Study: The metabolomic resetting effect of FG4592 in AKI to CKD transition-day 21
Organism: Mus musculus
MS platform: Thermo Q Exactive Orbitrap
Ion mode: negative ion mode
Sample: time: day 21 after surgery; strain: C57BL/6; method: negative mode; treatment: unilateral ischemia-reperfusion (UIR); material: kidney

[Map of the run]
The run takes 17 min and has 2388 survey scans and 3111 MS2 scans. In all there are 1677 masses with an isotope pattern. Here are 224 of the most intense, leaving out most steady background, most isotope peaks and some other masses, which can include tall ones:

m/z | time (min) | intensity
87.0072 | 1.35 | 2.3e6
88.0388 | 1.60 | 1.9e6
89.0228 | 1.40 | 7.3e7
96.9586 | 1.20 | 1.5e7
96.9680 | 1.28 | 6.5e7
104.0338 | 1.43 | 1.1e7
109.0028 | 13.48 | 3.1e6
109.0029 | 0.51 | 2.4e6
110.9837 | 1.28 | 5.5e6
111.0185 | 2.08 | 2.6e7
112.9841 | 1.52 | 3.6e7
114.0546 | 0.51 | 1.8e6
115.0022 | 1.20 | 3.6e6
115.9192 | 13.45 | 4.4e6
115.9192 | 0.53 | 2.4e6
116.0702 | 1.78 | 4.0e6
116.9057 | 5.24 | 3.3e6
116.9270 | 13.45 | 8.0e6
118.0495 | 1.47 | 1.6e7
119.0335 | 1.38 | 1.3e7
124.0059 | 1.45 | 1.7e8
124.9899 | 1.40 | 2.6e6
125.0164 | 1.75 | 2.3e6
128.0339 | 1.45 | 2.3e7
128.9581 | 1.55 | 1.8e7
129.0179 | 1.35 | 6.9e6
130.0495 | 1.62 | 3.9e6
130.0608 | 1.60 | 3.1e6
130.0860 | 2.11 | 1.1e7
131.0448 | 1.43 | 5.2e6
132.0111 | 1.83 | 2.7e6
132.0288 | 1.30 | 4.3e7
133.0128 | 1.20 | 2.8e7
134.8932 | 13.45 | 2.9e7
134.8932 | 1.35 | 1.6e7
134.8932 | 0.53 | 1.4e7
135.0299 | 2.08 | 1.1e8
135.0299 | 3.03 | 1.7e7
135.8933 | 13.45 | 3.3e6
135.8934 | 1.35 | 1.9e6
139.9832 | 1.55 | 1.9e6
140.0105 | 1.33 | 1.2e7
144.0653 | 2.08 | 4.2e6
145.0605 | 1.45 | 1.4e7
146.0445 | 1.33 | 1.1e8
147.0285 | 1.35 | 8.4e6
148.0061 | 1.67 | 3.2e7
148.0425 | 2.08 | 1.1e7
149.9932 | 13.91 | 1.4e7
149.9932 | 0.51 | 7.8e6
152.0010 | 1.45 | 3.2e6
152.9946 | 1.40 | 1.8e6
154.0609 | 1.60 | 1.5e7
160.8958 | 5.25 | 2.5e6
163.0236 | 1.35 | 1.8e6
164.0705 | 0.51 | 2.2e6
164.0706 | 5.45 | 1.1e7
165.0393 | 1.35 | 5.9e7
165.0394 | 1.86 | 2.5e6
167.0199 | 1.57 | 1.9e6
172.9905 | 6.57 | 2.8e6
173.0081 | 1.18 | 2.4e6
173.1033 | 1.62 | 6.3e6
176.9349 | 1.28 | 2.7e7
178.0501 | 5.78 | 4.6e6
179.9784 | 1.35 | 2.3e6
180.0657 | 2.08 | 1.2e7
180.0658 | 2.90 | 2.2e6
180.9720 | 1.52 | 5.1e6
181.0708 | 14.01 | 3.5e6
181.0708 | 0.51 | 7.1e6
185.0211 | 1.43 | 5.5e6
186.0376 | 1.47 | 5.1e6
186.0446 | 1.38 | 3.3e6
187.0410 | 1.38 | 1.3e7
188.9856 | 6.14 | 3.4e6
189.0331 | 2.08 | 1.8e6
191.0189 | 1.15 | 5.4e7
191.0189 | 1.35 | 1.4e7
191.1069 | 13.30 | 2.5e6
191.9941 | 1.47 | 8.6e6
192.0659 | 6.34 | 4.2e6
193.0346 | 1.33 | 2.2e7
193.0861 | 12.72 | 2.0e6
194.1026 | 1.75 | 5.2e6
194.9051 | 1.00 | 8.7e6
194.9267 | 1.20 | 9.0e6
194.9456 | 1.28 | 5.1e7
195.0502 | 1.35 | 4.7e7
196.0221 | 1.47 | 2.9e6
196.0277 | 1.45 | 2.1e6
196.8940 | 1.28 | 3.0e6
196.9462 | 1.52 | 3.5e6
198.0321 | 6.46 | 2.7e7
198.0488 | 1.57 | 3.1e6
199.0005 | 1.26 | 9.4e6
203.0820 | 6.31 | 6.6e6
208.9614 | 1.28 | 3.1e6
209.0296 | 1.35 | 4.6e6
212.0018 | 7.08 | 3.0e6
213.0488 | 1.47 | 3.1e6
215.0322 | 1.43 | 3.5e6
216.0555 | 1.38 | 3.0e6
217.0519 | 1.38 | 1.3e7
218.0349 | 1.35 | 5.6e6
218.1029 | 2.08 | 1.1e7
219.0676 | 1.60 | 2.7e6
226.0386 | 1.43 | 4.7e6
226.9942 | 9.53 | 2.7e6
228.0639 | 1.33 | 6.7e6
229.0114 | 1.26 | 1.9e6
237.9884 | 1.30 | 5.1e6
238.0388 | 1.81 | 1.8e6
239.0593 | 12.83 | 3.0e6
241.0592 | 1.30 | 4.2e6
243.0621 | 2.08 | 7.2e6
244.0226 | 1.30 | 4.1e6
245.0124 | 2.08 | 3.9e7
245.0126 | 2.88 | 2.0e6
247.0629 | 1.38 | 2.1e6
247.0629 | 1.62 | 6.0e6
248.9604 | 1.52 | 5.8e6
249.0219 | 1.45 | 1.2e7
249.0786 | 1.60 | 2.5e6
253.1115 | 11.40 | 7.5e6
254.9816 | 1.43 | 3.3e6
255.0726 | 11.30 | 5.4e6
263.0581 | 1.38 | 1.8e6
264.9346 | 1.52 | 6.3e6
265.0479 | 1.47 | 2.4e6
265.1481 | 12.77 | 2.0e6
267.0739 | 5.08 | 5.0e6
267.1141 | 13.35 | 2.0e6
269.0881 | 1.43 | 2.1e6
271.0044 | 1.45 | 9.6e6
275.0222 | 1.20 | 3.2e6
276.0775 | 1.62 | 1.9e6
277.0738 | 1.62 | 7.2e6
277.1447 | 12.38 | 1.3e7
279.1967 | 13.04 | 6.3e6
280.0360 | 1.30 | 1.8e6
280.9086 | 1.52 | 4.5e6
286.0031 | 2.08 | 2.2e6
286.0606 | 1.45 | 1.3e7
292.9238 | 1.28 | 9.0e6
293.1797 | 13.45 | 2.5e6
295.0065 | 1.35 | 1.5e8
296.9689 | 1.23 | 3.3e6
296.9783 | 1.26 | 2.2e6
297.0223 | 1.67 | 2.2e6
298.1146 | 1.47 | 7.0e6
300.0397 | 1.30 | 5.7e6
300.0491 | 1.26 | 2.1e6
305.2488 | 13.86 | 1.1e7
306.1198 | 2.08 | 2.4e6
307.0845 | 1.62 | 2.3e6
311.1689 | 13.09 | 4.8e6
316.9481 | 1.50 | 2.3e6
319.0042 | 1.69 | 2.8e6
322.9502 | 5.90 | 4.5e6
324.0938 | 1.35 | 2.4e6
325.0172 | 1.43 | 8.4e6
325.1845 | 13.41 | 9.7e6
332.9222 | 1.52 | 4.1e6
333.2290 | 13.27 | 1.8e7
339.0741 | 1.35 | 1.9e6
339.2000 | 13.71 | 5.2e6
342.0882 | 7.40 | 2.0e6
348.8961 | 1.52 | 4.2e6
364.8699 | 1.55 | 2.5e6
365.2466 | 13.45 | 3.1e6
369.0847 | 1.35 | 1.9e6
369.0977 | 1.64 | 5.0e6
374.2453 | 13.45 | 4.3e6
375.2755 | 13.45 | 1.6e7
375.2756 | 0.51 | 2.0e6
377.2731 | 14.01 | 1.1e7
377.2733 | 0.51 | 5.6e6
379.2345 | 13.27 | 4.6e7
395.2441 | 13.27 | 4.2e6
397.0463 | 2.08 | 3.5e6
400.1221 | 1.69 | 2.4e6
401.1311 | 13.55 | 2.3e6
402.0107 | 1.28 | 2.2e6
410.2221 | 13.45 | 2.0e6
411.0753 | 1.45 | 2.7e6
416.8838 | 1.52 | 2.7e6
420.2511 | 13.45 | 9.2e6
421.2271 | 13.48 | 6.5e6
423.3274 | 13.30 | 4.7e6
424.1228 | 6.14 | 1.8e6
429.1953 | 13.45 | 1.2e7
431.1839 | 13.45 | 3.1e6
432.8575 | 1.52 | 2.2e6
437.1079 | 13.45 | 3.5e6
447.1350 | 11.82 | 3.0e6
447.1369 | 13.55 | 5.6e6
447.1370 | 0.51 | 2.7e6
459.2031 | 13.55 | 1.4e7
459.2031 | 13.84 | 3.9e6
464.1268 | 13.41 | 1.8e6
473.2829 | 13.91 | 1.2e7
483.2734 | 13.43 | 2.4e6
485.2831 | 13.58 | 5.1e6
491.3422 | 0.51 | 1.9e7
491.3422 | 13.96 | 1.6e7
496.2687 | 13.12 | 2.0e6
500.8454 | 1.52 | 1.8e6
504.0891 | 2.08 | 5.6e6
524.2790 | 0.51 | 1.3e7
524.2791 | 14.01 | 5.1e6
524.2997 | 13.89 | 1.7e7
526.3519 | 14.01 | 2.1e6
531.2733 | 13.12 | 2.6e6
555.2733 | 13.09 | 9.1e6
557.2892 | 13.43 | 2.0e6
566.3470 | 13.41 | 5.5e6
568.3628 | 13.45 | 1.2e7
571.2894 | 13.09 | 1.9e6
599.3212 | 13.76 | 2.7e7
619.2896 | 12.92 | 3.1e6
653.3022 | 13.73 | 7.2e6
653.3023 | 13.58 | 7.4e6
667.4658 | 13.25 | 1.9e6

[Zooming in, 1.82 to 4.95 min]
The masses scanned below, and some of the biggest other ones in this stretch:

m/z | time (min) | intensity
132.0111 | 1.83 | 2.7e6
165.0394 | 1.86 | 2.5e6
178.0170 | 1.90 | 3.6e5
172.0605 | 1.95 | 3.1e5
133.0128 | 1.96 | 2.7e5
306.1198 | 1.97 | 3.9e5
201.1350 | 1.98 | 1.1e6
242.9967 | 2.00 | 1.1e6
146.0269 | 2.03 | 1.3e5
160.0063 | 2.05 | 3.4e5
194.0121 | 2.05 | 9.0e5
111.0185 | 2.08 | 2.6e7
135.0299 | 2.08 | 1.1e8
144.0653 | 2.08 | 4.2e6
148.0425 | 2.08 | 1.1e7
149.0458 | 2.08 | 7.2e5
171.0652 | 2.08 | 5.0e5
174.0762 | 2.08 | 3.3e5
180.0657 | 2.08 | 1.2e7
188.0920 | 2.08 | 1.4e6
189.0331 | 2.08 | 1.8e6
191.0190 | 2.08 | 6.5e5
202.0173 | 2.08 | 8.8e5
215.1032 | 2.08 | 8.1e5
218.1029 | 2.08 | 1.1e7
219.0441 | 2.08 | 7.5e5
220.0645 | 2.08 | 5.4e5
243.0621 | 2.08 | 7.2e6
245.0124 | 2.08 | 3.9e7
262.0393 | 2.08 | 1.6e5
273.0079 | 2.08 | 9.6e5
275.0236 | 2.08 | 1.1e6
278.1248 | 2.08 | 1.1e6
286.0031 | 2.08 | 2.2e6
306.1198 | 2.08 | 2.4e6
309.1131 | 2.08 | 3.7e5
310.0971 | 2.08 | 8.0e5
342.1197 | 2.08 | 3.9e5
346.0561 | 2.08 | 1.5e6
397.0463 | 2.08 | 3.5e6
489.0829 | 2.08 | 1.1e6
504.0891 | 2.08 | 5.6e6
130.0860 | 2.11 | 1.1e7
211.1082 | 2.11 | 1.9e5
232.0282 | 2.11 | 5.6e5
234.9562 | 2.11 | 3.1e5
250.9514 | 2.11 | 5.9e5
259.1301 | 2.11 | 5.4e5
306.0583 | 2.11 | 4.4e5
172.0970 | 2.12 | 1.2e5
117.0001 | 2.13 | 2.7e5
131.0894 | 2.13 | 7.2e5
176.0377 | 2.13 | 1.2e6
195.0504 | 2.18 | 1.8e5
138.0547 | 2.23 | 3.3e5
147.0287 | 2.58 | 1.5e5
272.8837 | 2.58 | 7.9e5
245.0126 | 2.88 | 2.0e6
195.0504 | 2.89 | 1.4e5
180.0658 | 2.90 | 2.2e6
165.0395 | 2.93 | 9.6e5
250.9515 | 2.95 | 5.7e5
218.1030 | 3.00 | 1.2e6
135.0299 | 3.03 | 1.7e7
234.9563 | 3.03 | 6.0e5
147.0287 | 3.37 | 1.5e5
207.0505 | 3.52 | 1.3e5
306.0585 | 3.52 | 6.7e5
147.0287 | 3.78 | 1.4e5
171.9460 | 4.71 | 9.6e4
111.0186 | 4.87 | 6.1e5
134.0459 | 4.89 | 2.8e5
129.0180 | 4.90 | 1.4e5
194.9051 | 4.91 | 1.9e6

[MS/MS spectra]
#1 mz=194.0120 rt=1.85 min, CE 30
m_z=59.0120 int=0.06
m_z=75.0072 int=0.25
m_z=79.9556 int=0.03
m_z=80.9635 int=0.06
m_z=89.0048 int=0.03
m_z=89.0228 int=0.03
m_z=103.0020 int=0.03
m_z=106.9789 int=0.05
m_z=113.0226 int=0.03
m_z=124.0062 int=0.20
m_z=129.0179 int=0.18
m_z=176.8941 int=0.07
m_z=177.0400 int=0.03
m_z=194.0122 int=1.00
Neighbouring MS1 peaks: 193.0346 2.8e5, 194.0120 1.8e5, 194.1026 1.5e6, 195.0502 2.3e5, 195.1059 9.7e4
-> Candidate ion formulas, none certain: C5H8NO5S- 0.95. Assuming C5H8NO5S-: fragments: 129.0179 C5H5O4-, 124.0062 C2H6NO3S-, 113.0226 C5H5O3-, 106.9789 C2H3O3S-, 103.0020 C3H3O4-, 89.0228 C3H5O3-, 89.0048 C3H5OS-, 80.9635 HO3S-, 75.0072 C2H3O3-, 59.0120 C2H3O2-. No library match. The spectrum may be mixed.

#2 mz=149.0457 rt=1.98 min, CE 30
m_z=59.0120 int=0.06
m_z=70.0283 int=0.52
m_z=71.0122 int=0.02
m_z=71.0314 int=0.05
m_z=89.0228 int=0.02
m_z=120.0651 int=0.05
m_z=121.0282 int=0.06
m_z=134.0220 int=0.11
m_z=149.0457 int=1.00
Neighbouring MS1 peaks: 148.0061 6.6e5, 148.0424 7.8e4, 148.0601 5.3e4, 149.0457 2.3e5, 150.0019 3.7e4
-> Ion formula probably C6H5N4O-.

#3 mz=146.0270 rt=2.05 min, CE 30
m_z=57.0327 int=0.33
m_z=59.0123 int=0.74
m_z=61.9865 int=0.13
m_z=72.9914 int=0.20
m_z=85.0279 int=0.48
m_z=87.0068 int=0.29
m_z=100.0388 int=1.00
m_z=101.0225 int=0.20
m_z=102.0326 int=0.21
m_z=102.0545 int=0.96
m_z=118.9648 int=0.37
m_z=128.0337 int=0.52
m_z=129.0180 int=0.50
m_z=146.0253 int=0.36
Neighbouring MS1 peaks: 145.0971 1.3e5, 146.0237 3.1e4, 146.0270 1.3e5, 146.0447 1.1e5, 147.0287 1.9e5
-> Small ions: 59.0123 C2H3O2-, 57.0327 C3H5O-. Formula: undetermined. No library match. The spectrum may be mixed.

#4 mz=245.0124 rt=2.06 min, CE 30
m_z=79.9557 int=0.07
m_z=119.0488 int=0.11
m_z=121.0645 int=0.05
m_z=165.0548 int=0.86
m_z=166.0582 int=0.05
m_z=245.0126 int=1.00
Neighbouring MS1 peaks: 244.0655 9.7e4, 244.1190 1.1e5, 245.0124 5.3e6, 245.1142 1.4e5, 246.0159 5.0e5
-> Precursor loses SO3 to 165.0548. Candidate ion formulas, none certain: C9H9O6S- 0.73. The first would be C9H10O6S as [M-H]-. Assuming C9H9O6S-: fragment formulas: 165.0548 C9H9O3-, 121.0645 C8H9O-, 119.0488 C8H7O-. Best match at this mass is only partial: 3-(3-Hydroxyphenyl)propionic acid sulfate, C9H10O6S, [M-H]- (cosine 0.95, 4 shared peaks).

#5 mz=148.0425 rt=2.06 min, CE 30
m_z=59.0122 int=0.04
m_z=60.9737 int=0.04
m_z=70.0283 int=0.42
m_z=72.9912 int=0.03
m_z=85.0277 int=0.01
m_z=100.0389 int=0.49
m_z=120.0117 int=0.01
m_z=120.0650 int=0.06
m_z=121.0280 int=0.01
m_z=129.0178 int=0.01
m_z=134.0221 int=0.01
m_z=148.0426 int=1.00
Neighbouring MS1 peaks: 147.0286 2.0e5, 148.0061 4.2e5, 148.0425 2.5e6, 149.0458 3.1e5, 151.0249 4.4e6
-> Likely formula C5H11NO2S ([M-H]-, ion C5H10NO2S-).
Assigned peaks: 59.0122 = C2H3O2- (C3H7NS lost) | 60.9737 = CHOS- (C4H9NO lost) | 70.0283 = C3H4NO- (C2H6OS lost) | 100.0389 = C4H6NO2- (CH4S lost) | 148.0426 = precursor

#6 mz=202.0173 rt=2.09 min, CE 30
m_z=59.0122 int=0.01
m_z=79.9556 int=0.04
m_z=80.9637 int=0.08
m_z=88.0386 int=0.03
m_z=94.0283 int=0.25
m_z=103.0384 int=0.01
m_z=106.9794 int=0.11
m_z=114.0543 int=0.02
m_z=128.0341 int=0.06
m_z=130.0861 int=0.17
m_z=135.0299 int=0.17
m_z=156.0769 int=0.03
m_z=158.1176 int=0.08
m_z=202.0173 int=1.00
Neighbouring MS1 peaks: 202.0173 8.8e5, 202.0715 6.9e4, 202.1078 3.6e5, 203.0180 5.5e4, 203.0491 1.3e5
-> Ion formula probably C7H8NO4S-.
Assigned peaks: 59.0122 = C2H3O2- | 80.9637 = HO3S- | 88.0386 = C3H6NO2- | 94.0283 = C5H4NO- | 106.9794 = C2H3O3S- (C5H5NO lost) | 114.0543 = C5H8NO2- (C2O2S lost) | 128.0341 = C5H6NO3- (C2H2OS lost) | 202.0173 = precursor

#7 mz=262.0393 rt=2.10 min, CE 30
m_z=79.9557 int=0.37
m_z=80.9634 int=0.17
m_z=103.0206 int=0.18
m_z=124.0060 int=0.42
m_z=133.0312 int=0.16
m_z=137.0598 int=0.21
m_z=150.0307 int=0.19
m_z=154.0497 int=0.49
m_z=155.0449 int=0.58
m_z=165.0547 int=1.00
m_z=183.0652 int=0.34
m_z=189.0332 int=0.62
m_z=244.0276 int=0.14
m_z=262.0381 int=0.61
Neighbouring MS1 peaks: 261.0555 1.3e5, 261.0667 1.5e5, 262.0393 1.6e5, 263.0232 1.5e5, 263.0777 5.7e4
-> Precursor loses H2O to 244.0276. Formula: undetermined. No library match.

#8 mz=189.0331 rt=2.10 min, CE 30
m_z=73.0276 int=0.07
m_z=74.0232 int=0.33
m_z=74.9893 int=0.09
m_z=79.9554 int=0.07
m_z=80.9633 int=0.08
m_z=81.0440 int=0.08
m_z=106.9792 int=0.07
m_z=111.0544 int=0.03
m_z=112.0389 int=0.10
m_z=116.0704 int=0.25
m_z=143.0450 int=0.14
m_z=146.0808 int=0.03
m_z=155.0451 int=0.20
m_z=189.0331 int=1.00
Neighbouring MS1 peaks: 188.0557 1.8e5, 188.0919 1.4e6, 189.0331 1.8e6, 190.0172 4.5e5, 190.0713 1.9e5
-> Ion formula probably C6H9N2O3S-.
Assigned peaks: 73.0276 = C3H5O2- | 74.0232 = C2H4NO2- | 74.9893 = C2H3OS- | 80.9633 = HO3S- | 81.0440 = C4H5N2- | 106.9792 = C2H3O3S- (C4H6N2 lost) | 111.0544 = C5H7N2O- (CH2O2S lost) | 112.0389 = C5H6NO2- (CH3NOS lost) | 143.0450 = C5H7N2O3- (CH2S lost) | 155.0451 = C6H7N2O3- (H2S lost) | 189.0331 = precursor

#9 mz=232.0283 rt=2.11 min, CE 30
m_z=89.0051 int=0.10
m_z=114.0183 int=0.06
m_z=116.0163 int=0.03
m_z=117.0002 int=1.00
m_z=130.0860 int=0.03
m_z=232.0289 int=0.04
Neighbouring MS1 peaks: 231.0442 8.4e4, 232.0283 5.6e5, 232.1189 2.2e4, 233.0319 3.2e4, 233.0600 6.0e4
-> Ion formula probably C8H10NO5S-.
Assigned peaks: 89.0051 = C3H5OS- | 114.0183 = C4H4NO3- | 117.0002 = C4H5O2S- | 232.0289 = precursor

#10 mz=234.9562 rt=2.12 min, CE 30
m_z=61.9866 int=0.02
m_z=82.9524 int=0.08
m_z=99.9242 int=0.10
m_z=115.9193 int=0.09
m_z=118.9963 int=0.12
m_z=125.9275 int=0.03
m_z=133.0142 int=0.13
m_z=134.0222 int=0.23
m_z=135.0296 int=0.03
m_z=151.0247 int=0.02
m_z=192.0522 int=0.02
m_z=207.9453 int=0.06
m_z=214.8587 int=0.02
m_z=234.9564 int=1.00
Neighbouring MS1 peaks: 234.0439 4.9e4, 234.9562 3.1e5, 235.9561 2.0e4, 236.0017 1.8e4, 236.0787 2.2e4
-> Precursor loses HCN to 207.9453. Formula: undetermined. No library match.

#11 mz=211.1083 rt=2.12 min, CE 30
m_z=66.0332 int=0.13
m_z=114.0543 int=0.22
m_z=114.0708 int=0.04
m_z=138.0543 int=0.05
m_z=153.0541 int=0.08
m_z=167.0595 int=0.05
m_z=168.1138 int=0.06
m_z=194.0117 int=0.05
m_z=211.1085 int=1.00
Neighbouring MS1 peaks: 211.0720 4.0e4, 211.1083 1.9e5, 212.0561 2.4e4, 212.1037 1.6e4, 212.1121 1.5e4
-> Candidate ion formulas, none certain: C10H15N2O3- 0.67. The first would be C10H16N2O3 as [M-H]-. Assuming C10H15N2O3-: peaks explained: 153.0541 C8H9O3-, 138.0543 C7H8NO2-, 114.0543 C5H8NO2-, 66.0332 C4H4N-. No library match.

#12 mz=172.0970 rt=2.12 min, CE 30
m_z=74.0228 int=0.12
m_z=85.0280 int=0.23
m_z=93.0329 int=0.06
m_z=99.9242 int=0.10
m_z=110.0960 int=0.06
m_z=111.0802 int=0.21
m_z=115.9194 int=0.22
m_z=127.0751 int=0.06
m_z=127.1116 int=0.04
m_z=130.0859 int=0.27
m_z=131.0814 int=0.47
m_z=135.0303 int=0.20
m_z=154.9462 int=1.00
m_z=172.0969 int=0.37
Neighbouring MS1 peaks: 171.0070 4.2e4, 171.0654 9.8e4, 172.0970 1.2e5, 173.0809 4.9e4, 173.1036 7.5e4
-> Likely formula C8H15NO3 ([M-H]-, ion C8H14NO3-). Some main peaks are unassigned, so the spectrum may be mixed.

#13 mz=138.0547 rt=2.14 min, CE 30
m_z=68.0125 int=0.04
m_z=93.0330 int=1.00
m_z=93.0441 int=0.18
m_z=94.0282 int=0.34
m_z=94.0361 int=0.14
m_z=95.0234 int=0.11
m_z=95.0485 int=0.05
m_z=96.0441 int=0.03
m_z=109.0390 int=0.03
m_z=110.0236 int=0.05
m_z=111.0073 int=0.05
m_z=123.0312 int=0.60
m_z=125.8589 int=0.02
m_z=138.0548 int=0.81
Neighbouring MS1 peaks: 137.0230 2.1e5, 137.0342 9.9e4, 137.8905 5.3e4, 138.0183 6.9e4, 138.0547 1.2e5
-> Likely formula C7H9NO2 ([M-H]-, ion C7H8NO2-). The spectrum may be mixed.
Possible structures for C7H9NO2 [M-H]- (probability): 3,4-Dihydroxybenzylamine, NCc1ccc(O)c(O)c1 0.10 | something else 0.90
Assigned peaks: 93.0330 = C6H5O- (CH3NO lost) | 94.0282 = C5H4NO- (C2H4O lost) | 95.0485 = C6H7O- (HNCO lost) | 110.0236 = C5H4NO2- (C2H4 lost) | 138.0548 = precursor

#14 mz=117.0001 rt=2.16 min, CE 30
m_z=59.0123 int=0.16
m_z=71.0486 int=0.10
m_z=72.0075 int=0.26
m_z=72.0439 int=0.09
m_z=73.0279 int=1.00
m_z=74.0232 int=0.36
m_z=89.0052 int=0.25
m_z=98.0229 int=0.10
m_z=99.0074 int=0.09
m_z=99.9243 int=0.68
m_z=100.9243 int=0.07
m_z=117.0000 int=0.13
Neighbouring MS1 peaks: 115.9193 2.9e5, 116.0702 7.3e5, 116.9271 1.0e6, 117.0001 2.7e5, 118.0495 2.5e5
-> Elutes with scan 9, which has this ion among its fragments, so it may be a piece formed before the scan. Without that clue: Small ions: 59.0123 C2H3O2-. Formula: undetermined. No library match. The spectrum may be mixed.

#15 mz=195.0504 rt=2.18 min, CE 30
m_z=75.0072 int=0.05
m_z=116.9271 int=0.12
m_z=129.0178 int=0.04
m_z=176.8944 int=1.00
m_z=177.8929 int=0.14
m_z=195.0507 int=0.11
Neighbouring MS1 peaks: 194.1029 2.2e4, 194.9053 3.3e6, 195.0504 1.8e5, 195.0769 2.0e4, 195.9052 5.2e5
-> Ion formula probably C6H11O7-. The call may need more than this one scan. The spectrum may be mixed.

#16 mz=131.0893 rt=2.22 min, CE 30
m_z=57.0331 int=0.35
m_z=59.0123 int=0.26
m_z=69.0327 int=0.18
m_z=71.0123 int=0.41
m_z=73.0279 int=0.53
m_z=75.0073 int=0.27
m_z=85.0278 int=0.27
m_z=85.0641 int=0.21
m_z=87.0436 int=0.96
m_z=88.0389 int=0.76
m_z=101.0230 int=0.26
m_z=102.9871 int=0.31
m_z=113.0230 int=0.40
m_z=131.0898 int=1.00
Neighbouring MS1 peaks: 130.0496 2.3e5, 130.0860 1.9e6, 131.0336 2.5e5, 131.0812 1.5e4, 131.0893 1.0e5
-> Formula: undetermined. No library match. The spectrum may be mixed.

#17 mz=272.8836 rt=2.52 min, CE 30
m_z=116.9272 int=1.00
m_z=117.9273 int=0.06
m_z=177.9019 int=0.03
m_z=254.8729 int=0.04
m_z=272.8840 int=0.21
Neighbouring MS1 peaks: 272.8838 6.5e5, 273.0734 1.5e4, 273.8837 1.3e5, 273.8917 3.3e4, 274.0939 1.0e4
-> Likely inorganic or metal-containing ion.

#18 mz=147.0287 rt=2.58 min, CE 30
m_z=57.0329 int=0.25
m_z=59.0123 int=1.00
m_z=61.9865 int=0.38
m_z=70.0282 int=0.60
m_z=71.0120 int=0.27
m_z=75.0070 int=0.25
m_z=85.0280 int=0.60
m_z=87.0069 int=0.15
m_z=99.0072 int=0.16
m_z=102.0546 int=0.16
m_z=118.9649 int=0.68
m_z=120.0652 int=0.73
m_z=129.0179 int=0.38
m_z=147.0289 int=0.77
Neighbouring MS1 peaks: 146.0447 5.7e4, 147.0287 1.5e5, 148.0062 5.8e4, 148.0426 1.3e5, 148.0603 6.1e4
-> Ion formula probably C5H7O5-.
Assigned peaks: 57.0329 = C3H5O- (C2H2O4 lost) | 59.0123 = C2H3O2- (C3H4O3 lost) | 71.0120 = C3H3O2- (C2H4O3 lost) | 75.0070 = C2H3O3- (C3H4O2 lost) | 85.0280 = C4H5O2- (CH2O3 lost) | 87.0069 = C3H3O3- (C2H4O2 lost) | 99.0072 = C4H3O3- (CH4O2 lost) | 129.0179 = C5H5O4- (H2O lost) | 147.0289 = precursor

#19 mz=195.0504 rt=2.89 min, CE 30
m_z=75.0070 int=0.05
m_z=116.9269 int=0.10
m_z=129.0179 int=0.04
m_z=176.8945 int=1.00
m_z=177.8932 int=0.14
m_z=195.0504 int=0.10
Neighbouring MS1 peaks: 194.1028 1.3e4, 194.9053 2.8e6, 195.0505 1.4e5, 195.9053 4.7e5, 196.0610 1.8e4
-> Ion formula probably C6H11O7-. The call may need more than this one scan. The spectrum may be mixed.

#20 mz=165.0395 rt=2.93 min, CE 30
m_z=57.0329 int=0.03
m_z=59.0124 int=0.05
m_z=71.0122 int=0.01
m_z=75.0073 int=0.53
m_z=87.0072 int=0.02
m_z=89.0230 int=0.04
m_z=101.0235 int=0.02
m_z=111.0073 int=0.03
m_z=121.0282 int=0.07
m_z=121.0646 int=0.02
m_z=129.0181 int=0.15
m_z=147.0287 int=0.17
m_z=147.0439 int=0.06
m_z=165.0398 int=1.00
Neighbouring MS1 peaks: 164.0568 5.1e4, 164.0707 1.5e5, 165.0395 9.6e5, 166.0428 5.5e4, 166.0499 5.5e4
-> Tentatively Xylonic acid, O=C(O)C(O)C(O)C(O)CO or a related isomer (C5H10O6, [M-H]-). Class: Organooxygen compounds.
Possible structures for C5H10O6 [M-H]- (probability): Xylonic acid, O=C(O)C(O)C(O)C(O)CO 0.46 | something else 0.54
Assigned peaks: 57.0329 = C3H5O- | 59.0124 = C2H3O2- | 75.0073 = C2H3O3- (C3H6O3 lost) | 89.0230 = C3H5O3- (C2H4O3 lost) | 111.0073 = C5H3O3- (3 H2O lost) | 129.0181 = C5H5O4- (2 H2O lost) | 147.0287 = C5H7O5- (H2O lost) | 165.0398 = precursor

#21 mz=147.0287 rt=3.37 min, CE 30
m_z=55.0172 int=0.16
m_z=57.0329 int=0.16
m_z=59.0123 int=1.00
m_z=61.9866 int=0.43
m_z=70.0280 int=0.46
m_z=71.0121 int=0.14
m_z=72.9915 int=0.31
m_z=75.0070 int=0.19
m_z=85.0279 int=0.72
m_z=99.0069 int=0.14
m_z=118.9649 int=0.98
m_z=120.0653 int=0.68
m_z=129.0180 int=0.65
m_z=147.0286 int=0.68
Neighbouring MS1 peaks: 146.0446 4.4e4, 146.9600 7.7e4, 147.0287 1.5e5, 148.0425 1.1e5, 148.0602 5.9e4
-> Ion formula probably C5H7O5-. The spectrum may be mixed.
Assigned peaks: 55.0172 = C3H3O- (C2H4O4 lost) | 57.0329 = C3H5O- (C2H2O4 lost) | 59.0123 = C2H3O2- (C3H4O3 lost) | 71.0121 = C3H3O2- (C2H4O3 lost) | 72.9915 = C2HO3- (C3H6O2 lost) | 75.0070 = C2H3O3- (C3H4O2 lost) | 85.0279 = C4H5O2- (CH2O3 lost) | 99.0069 = C4H3O3- (CH4O2 lost) | 129.0180 = C5H5O4- (H2O lost) | 147.0286 = precursor

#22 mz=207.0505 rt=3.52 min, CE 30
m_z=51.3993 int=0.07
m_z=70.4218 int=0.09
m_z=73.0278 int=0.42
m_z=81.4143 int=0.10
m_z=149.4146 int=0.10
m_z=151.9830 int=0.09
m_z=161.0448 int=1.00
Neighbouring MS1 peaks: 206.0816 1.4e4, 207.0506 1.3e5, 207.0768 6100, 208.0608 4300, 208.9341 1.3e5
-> The ion is C7H11O7-.
Assigned peaks: 73.0278 = C3H5O2- | 161.0448 = C6H9O5- (CH2O2 lost)

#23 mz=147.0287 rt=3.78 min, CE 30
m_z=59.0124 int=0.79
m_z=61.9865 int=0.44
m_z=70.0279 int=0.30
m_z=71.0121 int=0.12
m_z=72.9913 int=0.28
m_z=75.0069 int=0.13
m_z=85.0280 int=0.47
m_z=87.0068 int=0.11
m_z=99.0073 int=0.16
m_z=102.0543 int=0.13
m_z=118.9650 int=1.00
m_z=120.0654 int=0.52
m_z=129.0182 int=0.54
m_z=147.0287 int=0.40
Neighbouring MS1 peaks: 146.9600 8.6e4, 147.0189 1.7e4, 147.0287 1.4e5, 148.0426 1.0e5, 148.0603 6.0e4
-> Ion formula probably C5H7O5-. The spectrum may be mixed.
Assigned peaks: 59.0124 = C2H3O2- (C3H4O3 lost) | 71.0121 = C3H3O2- (C2H4O3 lost) | 72.9913 = C2HO3- (C3H6O2 lost) | 75.0069 = C2H3O3- (C3H4O2 lost) | 85.0280 = C4H5O2- (CH2O3 lost) | 87.0068 = C3H3O3- (C2H4O2 lost) | 99.0073 = C4H3O3- (CH4O2 lost) | 129.0182 = C5H5O4- (H2O lost) | 147.0287 = precursor

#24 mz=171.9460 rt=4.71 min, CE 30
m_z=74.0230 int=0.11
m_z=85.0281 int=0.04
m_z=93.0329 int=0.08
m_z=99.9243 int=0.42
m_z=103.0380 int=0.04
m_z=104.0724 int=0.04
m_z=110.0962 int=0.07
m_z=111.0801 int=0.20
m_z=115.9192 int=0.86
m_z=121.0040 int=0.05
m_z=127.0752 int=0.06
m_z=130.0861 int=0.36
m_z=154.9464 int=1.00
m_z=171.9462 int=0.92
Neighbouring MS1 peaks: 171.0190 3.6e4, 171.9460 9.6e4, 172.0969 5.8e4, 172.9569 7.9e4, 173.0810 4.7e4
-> Formula: undetermined. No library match.

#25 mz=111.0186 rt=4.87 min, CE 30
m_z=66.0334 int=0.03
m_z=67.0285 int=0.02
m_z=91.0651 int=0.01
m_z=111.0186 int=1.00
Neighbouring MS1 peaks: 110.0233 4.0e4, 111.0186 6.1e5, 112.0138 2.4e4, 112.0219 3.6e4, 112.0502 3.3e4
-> Ion formula probably C4H3N2O2-. This scan alone may not settle the call.

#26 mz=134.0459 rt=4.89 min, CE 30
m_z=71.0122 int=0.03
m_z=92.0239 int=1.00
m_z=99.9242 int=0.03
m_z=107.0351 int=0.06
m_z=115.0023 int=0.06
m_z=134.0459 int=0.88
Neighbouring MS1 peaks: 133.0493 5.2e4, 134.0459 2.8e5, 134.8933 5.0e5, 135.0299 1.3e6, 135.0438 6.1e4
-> Formula: undetermined. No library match.

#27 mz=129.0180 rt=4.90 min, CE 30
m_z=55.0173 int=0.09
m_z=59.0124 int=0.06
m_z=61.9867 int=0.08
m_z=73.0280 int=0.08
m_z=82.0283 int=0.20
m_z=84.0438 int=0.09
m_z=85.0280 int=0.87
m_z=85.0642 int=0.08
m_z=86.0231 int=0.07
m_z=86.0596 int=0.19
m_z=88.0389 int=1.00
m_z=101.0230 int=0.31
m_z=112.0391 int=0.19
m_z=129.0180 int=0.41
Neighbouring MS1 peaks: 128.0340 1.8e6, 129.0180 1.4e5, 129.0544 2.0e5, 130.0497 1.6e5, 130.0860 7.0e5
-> The ion is C5H5O4-. This scan alone may not settle the call. The spectrum may be mixed.

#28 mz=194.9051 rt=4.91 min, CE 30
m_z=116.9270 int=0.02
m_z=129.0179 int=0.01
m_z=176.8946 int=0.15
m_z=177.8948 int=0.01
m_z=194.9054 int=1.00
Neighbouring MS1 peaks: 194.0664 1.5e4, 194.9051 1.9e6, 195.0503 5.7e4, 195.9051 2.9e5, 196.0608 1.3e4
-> Likely inorganic or metal-containing ion.

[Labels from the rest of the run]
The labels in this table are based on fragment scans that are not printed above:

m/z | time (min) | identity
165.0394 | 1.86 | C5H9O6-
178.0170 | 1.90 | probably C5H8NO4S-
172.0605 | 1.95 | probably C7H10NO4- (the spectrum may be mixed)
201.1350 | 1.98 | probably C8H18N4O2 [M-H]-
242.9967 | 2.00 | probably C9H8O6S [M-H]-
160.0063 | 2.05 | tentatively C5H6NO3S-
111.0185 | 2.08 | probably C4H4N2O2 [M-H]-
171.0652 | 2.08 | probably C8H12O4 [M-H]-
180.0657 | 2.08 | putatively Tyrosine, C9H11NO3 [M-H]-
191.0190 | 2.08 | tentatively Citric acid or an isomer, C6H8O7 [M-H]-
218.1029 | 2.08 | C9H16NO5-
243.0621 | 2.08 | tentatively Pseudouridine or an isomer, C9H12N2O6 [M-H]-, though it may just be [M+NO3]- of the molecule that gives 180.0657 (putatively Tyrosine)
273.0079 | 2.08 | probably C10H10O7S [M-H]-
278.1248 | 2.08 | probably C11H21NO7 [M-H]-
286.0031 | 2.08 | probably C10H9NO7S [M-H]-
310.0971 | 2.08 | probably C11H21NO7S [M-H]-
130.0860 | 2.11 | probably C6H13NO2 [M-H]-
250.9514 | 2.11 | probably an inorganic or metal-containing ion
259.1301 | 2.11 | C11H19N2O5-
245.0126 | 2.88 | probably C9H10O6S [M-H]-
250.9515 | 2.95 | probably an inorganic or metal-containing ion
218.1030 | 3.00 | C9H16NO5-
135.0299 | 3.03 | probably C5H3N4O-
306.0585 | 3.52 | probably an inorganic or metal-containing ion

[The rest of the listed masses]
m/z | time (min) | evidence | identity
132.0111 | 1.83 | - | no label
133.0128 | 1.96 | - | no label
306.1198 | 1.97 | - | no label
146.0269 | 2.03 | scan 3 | no label
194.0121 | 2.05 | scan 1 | no label
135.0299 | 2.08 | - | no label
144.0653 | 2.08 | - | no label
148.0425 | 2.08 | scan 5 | probably C5H11NO2S [M-H]-
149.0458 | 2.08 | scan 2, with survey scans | probably an isotope peak of 148.0425, and not the ion that its scan alone suggests
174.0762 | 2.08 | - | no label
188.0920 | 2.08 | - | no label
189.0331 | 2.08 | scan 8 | tentatively C6H9N2O3S-
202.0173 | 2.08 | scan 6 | tentatively C7H8NO4S-
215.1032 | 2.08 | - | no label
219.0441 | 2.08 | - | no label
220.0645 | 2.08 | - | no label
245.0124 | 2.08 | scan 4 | no label
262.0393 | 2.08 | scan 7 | no label
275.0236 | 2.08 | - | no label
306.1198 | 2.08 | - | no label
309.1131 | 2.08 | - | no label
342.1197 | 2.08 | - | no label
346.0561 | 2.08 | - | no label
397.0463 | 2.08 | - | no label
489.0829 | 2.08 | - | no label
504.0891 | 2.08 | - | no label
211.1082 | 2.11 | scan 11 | no label
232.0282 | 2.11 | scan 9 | tentatively C8H10NO5S-
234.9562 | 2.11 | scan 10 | no label
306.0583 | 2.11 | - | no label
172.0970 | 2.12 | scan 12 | probably C8H15NO3 [M-H]- (the spectrum may be mixed)
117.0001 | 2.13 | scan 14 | no label
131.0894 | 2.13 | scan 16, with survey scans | probably an isotope peak of 130.0860
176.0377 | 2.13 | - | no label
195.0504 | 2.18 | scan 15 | tentatively C6H11O7- (the spectrum may be mixed)
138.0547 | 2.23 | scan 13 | probably C7H9NO2 [M-H]- (the spectrum may be mixed)
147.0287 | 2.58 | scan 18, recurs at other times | tentatively C5H7O5- (perhaps background, or a peak's tail)
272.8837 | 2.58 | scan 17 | probably an inorganic or metal-containing ion
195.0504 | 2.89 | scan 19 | tentatively C6H11O7- (the spectrum may be mixed)
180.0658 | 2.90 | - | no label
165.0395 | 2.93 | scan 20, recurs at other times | tentatively Xylonic acid or an isomer, C5H10O6 [M-H]- (perhaps background, or a peak's tail)
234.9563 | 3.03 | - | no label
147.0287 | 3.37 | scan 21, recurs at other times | tentatively C5H7O5- (the spectrum may be mixed) (perhaps background, or a peak's tail)
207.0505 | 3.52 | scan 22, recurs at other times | C7H11O7- (perhaps background, or a peak's tail)
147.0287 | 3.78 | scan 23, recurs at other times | tentatively C5H7O5- (the spectrum may be mixed) (perhaps background, or a peak's tail)
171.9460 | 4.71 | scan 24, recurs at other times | no label (perhaps background, or a peak's tail)
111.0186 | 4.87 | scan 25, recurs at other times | tentatively C4H3N2O2- (perhaps background, or a peak's tail)
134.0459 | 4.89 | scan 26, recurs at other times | no label (perhaps background, or a peak's tail)
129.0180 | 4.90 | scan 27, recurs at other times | probably C5H5O4- (the spectrum may be mixed) (perhaps background, or a peak's tail)
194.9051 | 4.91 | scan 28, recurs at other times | probably an inorganic or metal-containing ion (perhaps background, or a peak's tail)